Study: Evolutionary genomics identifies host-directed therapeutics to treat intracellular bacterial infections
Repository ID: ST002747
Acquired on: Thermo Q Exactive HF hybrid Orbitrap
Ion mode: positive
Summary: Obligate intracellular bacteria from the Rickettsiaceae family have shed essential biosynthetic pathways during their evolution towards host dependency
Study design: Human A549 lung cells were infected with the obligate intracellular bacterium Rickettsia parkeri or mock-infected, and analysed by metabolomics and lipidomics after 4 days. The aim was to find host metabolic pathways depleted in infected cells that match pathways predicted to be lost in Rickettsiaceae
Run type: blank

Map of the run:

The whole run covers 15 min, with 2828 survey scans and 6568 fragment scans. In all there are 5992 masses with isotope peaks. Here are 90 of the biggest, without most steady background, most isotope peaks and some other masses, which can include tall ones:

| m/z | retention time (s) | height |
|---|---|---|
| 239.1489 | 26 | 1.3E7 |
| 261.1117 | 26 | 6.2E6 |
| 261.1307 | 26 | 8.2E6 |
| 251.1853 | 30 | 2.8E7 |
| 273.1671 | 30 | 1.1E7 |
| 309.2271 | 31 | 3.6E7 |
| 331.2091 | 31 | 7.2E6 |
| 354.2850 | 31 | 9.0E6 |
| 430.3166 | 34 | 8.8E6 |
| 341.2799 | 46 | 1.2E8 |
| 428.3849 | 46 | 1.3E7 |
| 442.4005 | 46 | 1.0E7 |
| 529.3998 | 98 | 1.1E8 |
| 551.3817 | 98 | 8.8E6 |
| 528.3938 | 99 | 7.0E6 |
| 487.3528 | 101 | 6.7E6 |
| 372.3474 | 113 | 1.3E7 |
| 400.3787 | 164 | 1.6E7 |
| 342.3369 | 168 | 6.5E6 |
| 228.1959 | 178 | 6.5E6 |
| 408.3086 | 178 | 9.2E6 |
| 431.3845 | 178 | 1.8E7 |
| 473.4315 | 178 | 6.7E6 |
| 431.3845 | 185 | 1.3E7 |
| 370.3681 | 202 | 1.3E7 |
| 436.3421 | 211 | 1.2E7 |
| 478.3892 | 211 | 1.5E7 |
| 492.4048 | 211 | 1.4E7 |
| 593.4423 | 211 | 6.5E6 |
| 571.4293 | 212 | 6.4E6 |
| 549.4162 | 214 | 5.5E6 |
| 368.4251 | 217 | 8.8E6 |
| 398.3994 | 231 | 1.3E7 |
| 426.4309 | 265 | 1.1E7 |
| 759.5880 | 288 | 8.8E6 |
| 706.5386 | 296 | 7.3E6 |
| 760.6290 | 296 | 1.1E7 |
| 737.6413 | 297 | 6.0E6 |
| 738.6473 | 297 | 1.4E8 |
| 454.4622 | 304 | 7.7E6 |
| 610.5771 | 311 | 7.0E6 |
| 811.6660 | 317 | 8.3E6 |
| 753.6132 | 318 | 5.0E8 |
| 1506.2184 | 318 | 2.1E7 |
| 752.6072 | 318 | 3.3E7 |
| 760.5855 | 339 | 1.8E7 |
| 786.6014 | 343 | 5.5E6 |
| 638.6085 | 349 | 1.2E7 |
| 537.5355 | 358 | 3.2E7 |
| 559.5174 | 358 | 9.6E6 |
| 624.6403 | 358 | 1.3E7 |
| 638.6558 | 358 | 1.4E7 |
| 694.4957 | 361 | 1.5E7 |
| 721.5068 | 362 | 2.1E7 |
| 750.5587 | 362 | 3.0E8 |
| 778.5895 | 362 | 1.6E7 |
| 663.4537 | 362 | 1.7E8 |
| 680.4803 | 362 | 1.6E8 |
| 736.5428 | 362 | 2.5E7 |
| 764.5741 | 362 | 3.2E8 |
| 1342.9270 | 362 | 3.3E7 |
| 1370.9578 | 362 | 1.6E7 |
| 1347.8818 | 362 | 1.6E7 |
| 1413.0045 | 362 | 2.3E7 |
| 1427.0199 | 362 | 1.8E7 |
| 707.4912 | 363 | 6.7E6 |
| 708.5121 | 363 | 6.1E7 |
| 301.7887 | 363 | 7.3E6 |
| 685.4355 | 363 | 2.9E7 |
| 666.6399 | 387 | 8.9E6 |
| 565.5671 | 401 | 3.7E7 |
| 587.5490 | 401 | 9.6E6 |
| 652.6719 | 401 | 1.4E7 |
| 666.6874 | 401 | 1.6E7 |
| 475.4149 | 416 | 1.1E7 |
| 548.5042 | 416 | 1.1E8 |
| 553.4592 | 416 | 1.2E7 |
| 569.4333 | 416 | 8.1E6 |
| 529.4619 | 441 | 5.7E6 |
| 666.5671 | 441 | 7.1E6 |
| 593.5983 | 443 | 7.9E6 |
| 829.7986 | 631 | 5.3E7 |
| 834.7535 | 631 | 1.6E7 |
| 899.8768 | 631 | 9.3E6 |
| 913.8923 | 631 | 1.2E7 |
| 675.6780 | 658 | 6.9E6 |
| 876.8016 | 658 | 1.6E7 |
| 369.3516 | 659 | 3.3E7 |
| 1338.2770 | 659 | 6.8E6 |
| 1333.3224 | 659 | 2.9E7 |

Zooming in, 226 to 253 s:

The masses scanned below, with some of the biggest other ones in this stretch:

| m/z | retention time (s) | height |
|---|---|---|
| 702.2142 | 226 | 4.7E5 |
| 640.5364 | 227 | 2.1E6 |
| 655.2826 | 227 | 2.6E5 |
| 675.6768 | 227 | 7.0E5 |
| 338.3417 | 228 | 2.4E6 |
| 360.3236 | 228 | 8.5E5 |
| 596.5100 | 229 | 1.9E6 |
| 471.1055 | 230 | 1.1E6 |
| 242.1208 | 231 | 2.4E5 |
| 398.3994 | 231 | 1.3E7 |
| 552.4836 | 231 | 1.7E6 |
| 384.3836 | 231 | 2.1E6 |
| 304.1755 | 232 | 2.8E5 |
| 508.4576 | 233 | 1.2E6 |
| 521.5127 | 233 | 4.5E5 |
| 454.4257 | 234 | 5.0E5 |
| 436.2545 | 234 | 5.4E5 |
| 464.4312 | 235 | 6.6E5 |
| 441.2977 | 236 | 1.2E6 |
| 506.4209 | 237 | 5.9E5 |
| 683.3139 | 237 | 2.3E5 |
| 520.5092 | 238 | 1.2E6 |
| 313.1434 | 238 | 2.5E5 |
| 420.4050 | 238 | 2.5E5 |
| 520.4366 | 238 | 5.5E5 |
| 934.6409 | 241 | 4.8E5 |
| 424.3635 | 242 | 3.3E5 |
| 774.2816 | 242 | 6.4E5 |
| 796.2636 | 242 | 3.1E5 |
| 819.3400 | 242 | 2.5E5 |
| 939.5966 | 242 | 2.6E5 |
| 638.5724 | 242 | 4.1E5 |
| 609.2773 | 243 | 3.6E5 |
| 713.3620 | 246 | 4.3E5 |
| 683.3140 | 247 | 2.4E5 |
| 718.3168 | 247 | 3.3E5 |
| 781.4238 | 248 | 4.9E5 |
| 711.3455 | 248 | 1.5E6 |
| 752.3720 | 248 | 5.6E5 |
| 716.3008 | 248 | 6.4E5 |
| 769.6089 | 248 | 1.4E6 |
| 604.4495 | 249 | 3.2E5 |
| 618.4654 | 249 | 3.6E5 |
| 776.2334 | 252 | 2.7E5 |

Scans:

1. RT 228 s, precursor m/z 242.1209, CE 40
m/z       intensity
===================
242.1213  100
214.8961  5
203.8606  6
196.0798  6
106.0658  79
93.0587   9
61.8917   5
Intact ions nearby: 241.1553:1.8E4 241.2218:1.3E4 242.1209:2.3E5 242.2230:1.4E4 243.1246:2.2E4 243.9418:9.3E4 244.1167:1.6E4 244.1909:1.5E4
Tentative composition C12H20NO2S+. The call may need more than this one scan.
Peak formulas, by exact mass:
93.0587: C6H7N+•
106.0658: C7H8N+
196.0798: C10H14NOS+ (C2H6O lost)
242.1213: C12H20NO2S+ (precursor)

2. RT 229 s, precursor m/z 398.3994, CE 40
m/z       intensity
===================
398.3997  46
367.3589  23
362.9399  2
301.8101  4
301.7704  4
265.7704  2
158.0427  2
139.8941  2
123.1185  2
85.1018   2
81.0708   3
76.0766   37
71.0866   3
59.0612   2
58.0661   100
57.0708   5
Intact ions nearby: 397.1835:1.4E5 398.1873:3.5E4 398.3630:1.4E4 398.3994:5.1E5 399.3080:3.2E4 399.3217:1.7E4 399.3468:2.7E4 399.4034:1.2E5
C25H52NO2+; most likely C25H51NO2 as [M+H]+. No structure assigned.
Peak formulas, by exact mass:
57.0708: C4H9+
58.0661: C3H8N+
76.0766: C3H10NO+
367.3589: C24H47O2+ (CH5N lost)
398.3997: C25H52NO2+ (precursor)

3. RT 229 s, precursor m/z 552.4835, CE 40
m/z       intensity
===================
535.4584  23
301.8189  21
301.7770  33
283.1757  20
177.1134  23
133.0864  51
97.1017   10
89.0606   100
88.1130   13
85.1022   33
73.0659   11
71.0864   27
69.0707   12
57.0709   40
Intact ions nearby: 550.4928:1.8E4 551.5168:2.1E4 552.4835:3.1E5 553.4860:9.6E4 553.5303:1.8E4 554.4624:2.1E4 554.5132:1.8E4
[M+NH4]+ of C30H62O7; a weak lead is CCCCCCCCCCCCCCCCCCOCCOCCOCCOCCOCCOCCO or something close to it.
Peak formulas, by exact mass:
57.0709: C4H9+
69.0707: C5H9+
71.0864: C5H11+
73.0659: C4H9O+
85.1022: C6H13+
97.1017: C7H13+

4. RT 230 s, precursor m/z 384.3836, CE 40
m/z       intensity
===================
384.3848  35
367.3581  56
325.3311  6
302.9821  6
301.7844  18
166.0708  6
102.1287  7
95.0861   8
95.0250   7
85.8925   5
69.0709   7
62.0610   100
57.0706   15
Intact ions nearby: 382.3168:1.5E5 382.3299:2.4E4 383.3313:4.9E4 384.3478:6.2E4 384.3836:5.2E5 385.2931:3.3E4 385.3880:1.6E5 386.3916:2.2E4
[M+H]+ of NAE 22:0, C24H49NO2 (rule-based lipid annotation).
Peak formulas, by exact mass:
57.0706: C4H9+
62.0610: C2H8NO+
69.0709: C5H9+
95.0861: C7H11+
102.1287: C6H16N+
384.3848: C24H50NO2+ (precursor)

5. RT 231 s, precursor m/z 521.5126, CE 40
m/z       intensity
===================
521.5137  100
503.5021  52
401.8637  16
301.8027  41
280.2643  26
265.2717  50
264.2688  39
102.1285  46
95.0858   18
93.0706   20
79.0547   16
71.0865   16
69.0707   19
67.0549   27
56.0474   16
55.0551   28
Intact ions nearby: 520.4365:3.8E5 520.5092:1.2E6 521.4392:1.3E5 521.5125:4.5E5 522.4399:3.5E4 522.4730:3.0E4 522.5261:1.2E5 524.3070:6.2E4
The ion is C34H66NO2+. What was isolated is the M+1 isotope of that ion.

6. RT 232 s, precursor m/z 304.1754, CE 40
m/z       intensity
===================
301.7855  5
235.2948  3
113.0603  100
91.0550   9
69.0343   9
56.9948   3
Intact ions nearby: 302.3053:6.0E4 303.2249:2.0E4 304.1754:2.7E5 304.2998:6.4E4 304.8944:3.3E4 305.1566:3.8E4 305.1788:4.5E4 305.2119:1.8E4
Likely C=C(C)C(=O)OCCOCCOCCOC(=O)C(=C)C (C14H22O6, [M+NH4]+).
Chance of each structure for C14H22O6 [M+NH4]+:
C=C(C)C(=O)OCCOCCOCCOC(=O)C(=C)C, p=0.75
not listed, p=0.25
Peak formulas, by exact mass:
69.0343: C4H5O+ (piece *C(=O)C(=C)C)
91.0550: C7H7+
113.0603: C6H9O2+ (piece *CCOC(=O)C(=C)C)

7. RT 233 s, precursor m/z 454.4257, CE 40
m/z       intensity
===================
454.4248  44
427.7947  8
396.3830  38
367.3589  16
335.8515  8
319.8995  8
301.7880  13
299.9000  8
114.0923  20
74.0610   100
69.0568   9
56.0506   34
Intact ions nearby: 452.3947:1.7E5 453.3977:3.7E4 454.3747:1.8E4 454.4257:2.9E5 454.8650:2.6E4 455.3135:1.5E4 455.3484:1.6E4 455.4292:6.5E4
Tentative composition C28H56NO3+.
Peak formulas, by exact mass:
56.0506: C3H6N+
74.0610: C3H8NO+
114.0923: C6H12NO+
367.3589: C24H47O2+ (C4H9NO lost)
454.4248: C28H56NO3+ (precursor)

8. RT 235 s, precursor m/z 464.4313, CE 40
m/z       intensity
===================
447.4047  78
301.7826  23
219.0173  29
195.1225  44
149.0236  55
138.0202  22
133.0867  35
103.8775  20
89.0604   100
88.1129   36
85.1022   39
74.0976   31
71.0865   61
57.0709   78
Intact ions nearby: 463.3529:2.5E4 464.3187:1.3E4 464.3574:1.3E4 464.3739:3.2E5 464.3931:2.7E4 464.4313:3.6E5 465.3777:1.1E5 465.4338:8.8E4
The ion is C26H58NO5+. Likely class: Organooxygen compounds.
Peak formulas, by exact mass:
57.0709: C4H9+
71.0865: C5H11+
85.1022: C6H13+

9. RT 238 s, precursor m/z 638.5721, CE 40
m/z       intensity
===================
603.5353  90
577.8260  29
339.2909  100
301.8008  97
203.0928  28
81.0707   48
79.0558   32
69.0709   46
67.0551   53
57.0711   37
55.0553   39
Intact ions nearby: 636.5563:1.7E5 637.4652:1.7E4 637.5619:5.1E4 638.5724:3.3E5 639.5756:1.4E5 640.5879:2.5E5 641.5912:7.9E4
Lipid: DG 18:1_18:1 (C39H72O5, [M+NH4]+).
Peak formulas, by exact mass:
55.0553: C4H7+
57.0711: C4H9+
67.0551: C5H7+
69.0709: C5H9+
81.0707: C6H9+
203.0928: C9H15O5+
339.2909: C21H39O3+

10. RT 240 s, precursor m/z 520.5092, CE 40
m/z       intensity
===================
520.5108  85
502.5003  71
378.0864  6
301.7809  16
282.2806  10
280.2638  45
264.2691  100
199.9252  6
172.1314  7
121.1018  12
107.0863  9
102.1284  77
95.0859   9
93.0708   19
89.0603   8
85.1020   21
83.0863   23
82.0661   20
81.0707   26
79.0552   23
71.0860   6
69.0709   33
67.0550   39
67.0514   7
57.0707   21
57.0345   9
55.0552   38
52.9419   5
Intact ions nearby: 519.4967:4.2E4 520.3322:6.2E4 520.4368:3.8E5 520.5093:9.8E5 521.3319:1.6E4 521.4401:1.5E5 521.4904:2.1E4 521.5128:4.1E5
The fragments point to ceramide: Cer 18:1;O2/16:0, C34H67NO3, [M+H-H2O]+.
Peak formulas, by exact mass:
55.0552: C4H7+
57.0345: C3H5O+
57.0707: C4H9+
67.0550: C5H7+
69.0709: C5H9+
71.0860: C5H11+
79.0552: C6H7+
81.0707: C6H9+
82.0661: C5H8N+
83.0863: C6H11+
85.1020: C6H13+
93.0708: C7H9+
95.0859: C7H11+
102.1284: C6H16N+
107.0863: C8H11+
121.1018: C9H13+
282.2806: C18H36NO+
502.5003: C34H64NO+ (H2O lost)
520.5108: C34H66NO2+ (precursor)

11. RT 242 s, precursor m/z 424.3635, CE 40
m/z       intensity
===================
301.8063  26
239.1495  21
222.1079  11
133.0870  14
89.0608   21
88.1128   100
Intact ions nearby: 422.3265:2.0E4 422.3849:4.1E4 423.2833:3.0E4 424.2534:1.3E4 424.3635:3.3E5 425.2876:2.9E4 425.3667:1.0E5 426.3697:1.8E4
The ion is C22H50NO6+.

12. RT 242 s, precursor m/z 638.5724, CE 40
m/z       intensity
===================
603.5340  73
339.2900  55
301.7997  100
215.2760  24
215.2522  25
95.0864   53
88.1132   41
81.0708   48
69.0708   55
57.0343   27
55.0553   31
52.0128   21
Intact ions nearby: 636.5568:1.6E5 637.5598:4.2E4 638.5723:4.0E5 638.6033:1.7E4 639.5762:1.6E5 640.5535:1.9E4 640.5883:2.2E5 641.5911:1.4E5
The ion is C39H76NO5+. This scan alone may not settle the call.

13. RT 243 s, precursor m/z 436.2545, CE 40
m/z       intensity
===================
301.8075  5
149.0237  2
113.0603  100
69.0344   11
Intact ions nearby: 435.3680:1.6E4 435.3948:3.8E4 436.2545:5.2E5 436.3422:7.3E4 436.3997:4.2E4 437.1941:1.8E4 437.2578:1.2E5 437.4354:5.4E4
[M+NH4]+ of C20H34O9; best candidate, uncertain: C=C(C)C(=O)OCCOCCOCCOCCOCCOCCOC(=O)C(=C)C.
Chance of each structure for C20H34O9 [M+NH4]+:
C=C(C)C(=O)OCCOCCOCCOCCOCCOCCOC(=O)C(=C)C, p=0.68
not listed, p=0.32
Peak formulas, by exact mass:
69.0344: C4H5O+
113.0603: C6H9O2+

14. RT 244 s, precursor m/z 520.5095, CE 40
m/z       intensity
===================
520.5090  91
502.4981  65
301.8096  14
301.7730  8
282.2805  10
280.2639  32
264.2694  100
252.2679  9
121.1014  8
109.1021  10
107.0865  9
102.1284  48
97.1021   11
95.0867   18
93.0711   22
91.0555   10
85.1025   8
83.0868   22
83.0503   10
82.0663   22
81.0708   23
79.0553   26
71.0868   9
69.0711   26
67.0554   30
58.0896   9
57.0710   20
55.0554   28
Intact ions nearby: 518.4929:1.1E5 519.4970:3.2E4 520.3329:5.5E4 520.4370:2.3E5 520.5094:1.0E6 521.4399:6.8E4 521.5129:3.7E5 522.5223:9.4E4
Lipid: Cer 18:1;O2/16:0 (C34H67NO3, [M+H-H2O]+).
Peak formulas, by exact mass:
55.0554: C4H7+
57.0710: C4H9+
67.0554: C5H7+
69.0711: C5H9+
71.0868: C5H11+
79.0553: C6H7+
81.0708: C6H9+
82.0663: C5H8N+
83.0503: C5H7O+
83.0868: C6H11+
85.1025: C6H13+
91.0555: C7H7+
93.0711: C7H9+
95.0867: C7H11+
97.1021: C7H13+
102.1284: C6H16N+
107.0865: C8H11+
109.1021: C8H13+
121.1014: C9H13+
264.2694: C18H34N+
282.2805: C18H36NO+
520.5090: C34H66NO2+ (precursor)

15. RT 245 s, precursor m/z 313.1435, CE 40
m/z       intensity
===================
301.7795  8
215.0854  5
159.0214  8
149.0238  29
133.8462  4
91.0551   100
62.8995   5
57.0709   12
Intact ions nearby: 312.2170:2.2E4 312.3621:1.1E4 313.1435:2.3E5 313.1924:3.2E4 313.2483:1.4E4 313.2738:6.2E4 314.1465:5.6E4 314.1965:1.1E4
Likely Benzyl butyl phthalate, CCCCOC(=O)c1ccccc1C(=O)OCc1ccccc1 or a close isomer (C19H20O4, [M+H]+).
Peak formulas, by exact mass:
57.0709: C4H9+
91.0551: C7H7+
149.0238: C8H5O3+

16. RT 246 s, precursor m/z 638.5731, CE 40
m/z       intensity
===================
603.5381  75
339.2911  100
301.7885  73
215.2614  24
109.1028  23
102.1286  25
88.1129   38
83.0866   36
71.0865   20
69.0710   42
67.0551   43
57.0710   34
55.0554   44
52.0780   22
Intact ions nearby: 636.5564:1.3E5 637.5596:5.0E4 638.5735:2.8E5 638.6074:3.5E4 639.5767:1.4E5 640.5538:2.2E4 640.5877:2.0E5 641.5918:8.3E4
The ion is C39H76NO5+.
Peak formulas, by exact mass:
55.0554: C4H7+
57.0710: C4H9+
67.0551: C5H7+
69.0710: C5H9+
71.0865: C5H11+
83.0866: C6H11+
109.1028: C8H13+
339.2911: C21H39O3+
603.5381: C39H71O4+ (H2O + NH3 lost)

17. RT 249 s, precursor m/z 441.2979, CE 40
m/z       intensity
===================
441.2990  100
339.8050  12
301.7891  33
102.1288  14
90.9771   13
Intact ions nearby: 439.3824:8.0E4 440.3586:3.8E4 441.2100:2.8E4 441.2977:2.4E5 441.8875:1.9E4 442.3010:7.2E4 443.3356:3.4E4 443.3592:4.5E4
The ion is C26H42NaO4+. This ion alone may not settle the call.

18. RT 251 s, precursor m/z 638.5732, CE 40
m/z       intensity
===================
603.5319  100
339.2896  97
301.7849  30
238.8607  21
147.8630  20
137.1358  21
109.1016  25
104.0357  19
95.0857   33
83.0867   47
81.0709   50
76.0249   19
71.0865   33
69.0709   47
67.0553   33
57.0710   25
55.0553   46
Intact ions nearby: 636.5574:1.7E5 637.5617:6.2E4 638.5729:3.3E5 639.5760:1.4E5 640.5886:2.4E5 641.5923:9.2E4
Tentative composition C39H76NO5+.
Peak formulas, by exact mass:
55.0553: C4H7+
57.0710: C4H9+
67.0553: C5H7+
69.0709: C5H9+
71.0865: C5H11+
81.0709: C6H9+
83.0867: C6H11+
95.0857: C7H11+
109.1016: C8H13+

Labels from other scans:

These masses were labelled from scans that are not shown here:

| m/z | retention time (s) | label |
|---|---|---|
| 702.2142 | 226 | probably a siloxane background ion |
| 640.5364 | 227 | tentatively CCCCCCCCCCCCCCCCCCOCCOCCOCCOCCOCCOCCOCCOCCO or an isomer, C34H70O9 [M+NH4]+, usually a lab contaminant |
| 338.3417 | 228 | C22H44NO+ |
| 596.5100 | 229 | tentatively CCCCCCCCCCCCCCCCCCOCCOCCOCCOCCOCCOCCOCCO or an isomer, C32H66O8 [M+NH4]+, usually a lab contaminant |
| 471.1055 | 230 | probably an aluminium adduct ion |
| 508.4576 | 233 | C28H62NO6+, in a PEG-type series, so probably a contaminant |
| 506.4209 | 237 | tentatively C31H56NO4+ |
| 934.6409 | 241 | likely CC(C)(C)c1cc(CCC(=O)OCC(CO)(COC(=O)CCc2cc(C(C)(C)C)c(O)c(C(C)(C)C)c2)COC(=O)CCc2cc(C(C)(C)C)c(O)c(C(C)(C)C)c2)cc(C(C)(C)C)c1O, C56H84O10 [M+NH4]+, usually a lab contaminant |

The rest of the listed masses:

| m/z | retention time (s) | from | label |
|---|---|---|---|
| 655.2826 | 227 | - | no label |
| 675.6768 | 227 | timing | probably [2M+H]+ of the molecule that gives 338.3417 (C22H43NO) |
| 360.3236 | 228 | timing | probably [M+Na]+ of the molecule that gives 338.3417 (C22H43NO) |
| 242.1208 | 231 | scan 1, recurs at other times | tentatively C12H20NO2S+ (perhaps background, or a peak's tail) |
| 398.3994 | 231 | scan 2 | probably C25H51NO2 [M+H]+ |
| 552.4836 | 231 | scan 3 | tentatively CCCCCCCCCCCCCCCCCCOCCOCCOCCOCCOCCOCCO or an isomer, C30H62O7 [M+NH4]+, usually a lab contaminant |
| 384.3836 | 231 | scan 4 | NAE 22:0, C24H49NO2 [M+H]+ |
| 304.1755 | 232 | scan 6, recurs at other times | likely C=C(C)C(=O)OCCOCCOCCOC(=O)C(=C)C, C14H22O6 [M+NH4]+, usually a lab contaminant (perhaps background, or a peak's tail) |
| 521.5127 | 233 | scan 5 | perhaps an isotope peak of C34H66NO2+ |
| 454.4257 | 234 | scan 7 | tentatively C28H56NO3+ |
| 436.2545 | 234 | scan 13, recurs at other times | tentatively C=C(C)C(=O)OCCOCCOCCOCCOCCOCCOC(=O)C(=C)C, C20H34O9 [M+NH4]+, usually a lab contaminant (perhaps background, or a peak's tail) |
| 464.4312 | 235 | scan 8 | C26H58NO5+, in a PEG-type series, so probably a contaminant |
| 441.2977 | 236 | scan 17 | probably C26H42NaO4+ |
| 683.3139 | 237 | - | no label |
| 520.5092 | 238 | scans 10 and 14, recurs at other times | Cer 18:1;O2/16:0, C34H67NO3 [M+H-H2O]+ (perhaps background, or a peak's tail) |
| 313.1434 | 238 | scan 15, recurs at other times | likely Benzyl butyl phthalate or an isomer, C19H20O4 [M+H]+, usually a lab contaminant (perhaps background, or a peak's tail) |
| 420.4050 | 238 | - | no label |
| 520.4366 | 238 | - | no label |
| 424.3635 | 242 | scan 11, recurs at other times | C22H50NO6+ (perhaps background, or a peak's tail) |
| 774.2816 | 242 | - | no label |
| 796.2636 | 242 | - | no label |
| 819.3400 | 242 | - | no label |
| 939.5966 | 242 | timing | probably [M+Na]+ of the molecule that gives 934.6409 (C56H84O10), usually a lab contaminant |
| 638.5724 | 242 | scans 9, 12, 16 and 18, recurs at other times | DG 18:1_18:1, C39H72O5 [M+NH4]+ (perhaps background, or a peak's tail) |
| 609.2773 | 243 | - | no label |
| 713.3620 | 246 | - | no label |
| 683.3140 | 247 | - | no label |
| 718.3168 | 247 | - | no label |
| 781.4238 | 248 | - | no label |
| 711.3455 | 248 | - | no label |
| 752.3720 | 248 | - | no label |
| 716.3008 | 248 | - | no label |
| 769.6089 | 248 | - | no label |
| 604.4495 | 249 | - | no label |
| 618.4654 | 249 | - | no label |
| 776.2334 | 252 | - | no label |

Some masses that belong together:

- At 228 s, 3 masses probably come from one molecule, C22H43NO: 338.3417 [M+H]+, 360.3236 [M+Na]+ and 675.6768 [2M+H]+.
- At 241 s, 2 masses probably come from one molecule, likely CC(C)(C)c1cc(CCC(=O)OCC(CO)(COC(=O)CCc2cc(C(C)(C)C)c(O)c(C(C)(C)C)c2)COC(=O)CCc2cc(C(C)(C)C)c(O)c(C(C)(C)C)c2)cc(C(C)(C)C)c1O (C56H84O10), usually a lab contaminant: 934.6409 [M+NH4]+ and 939.5966 [M+Na]+.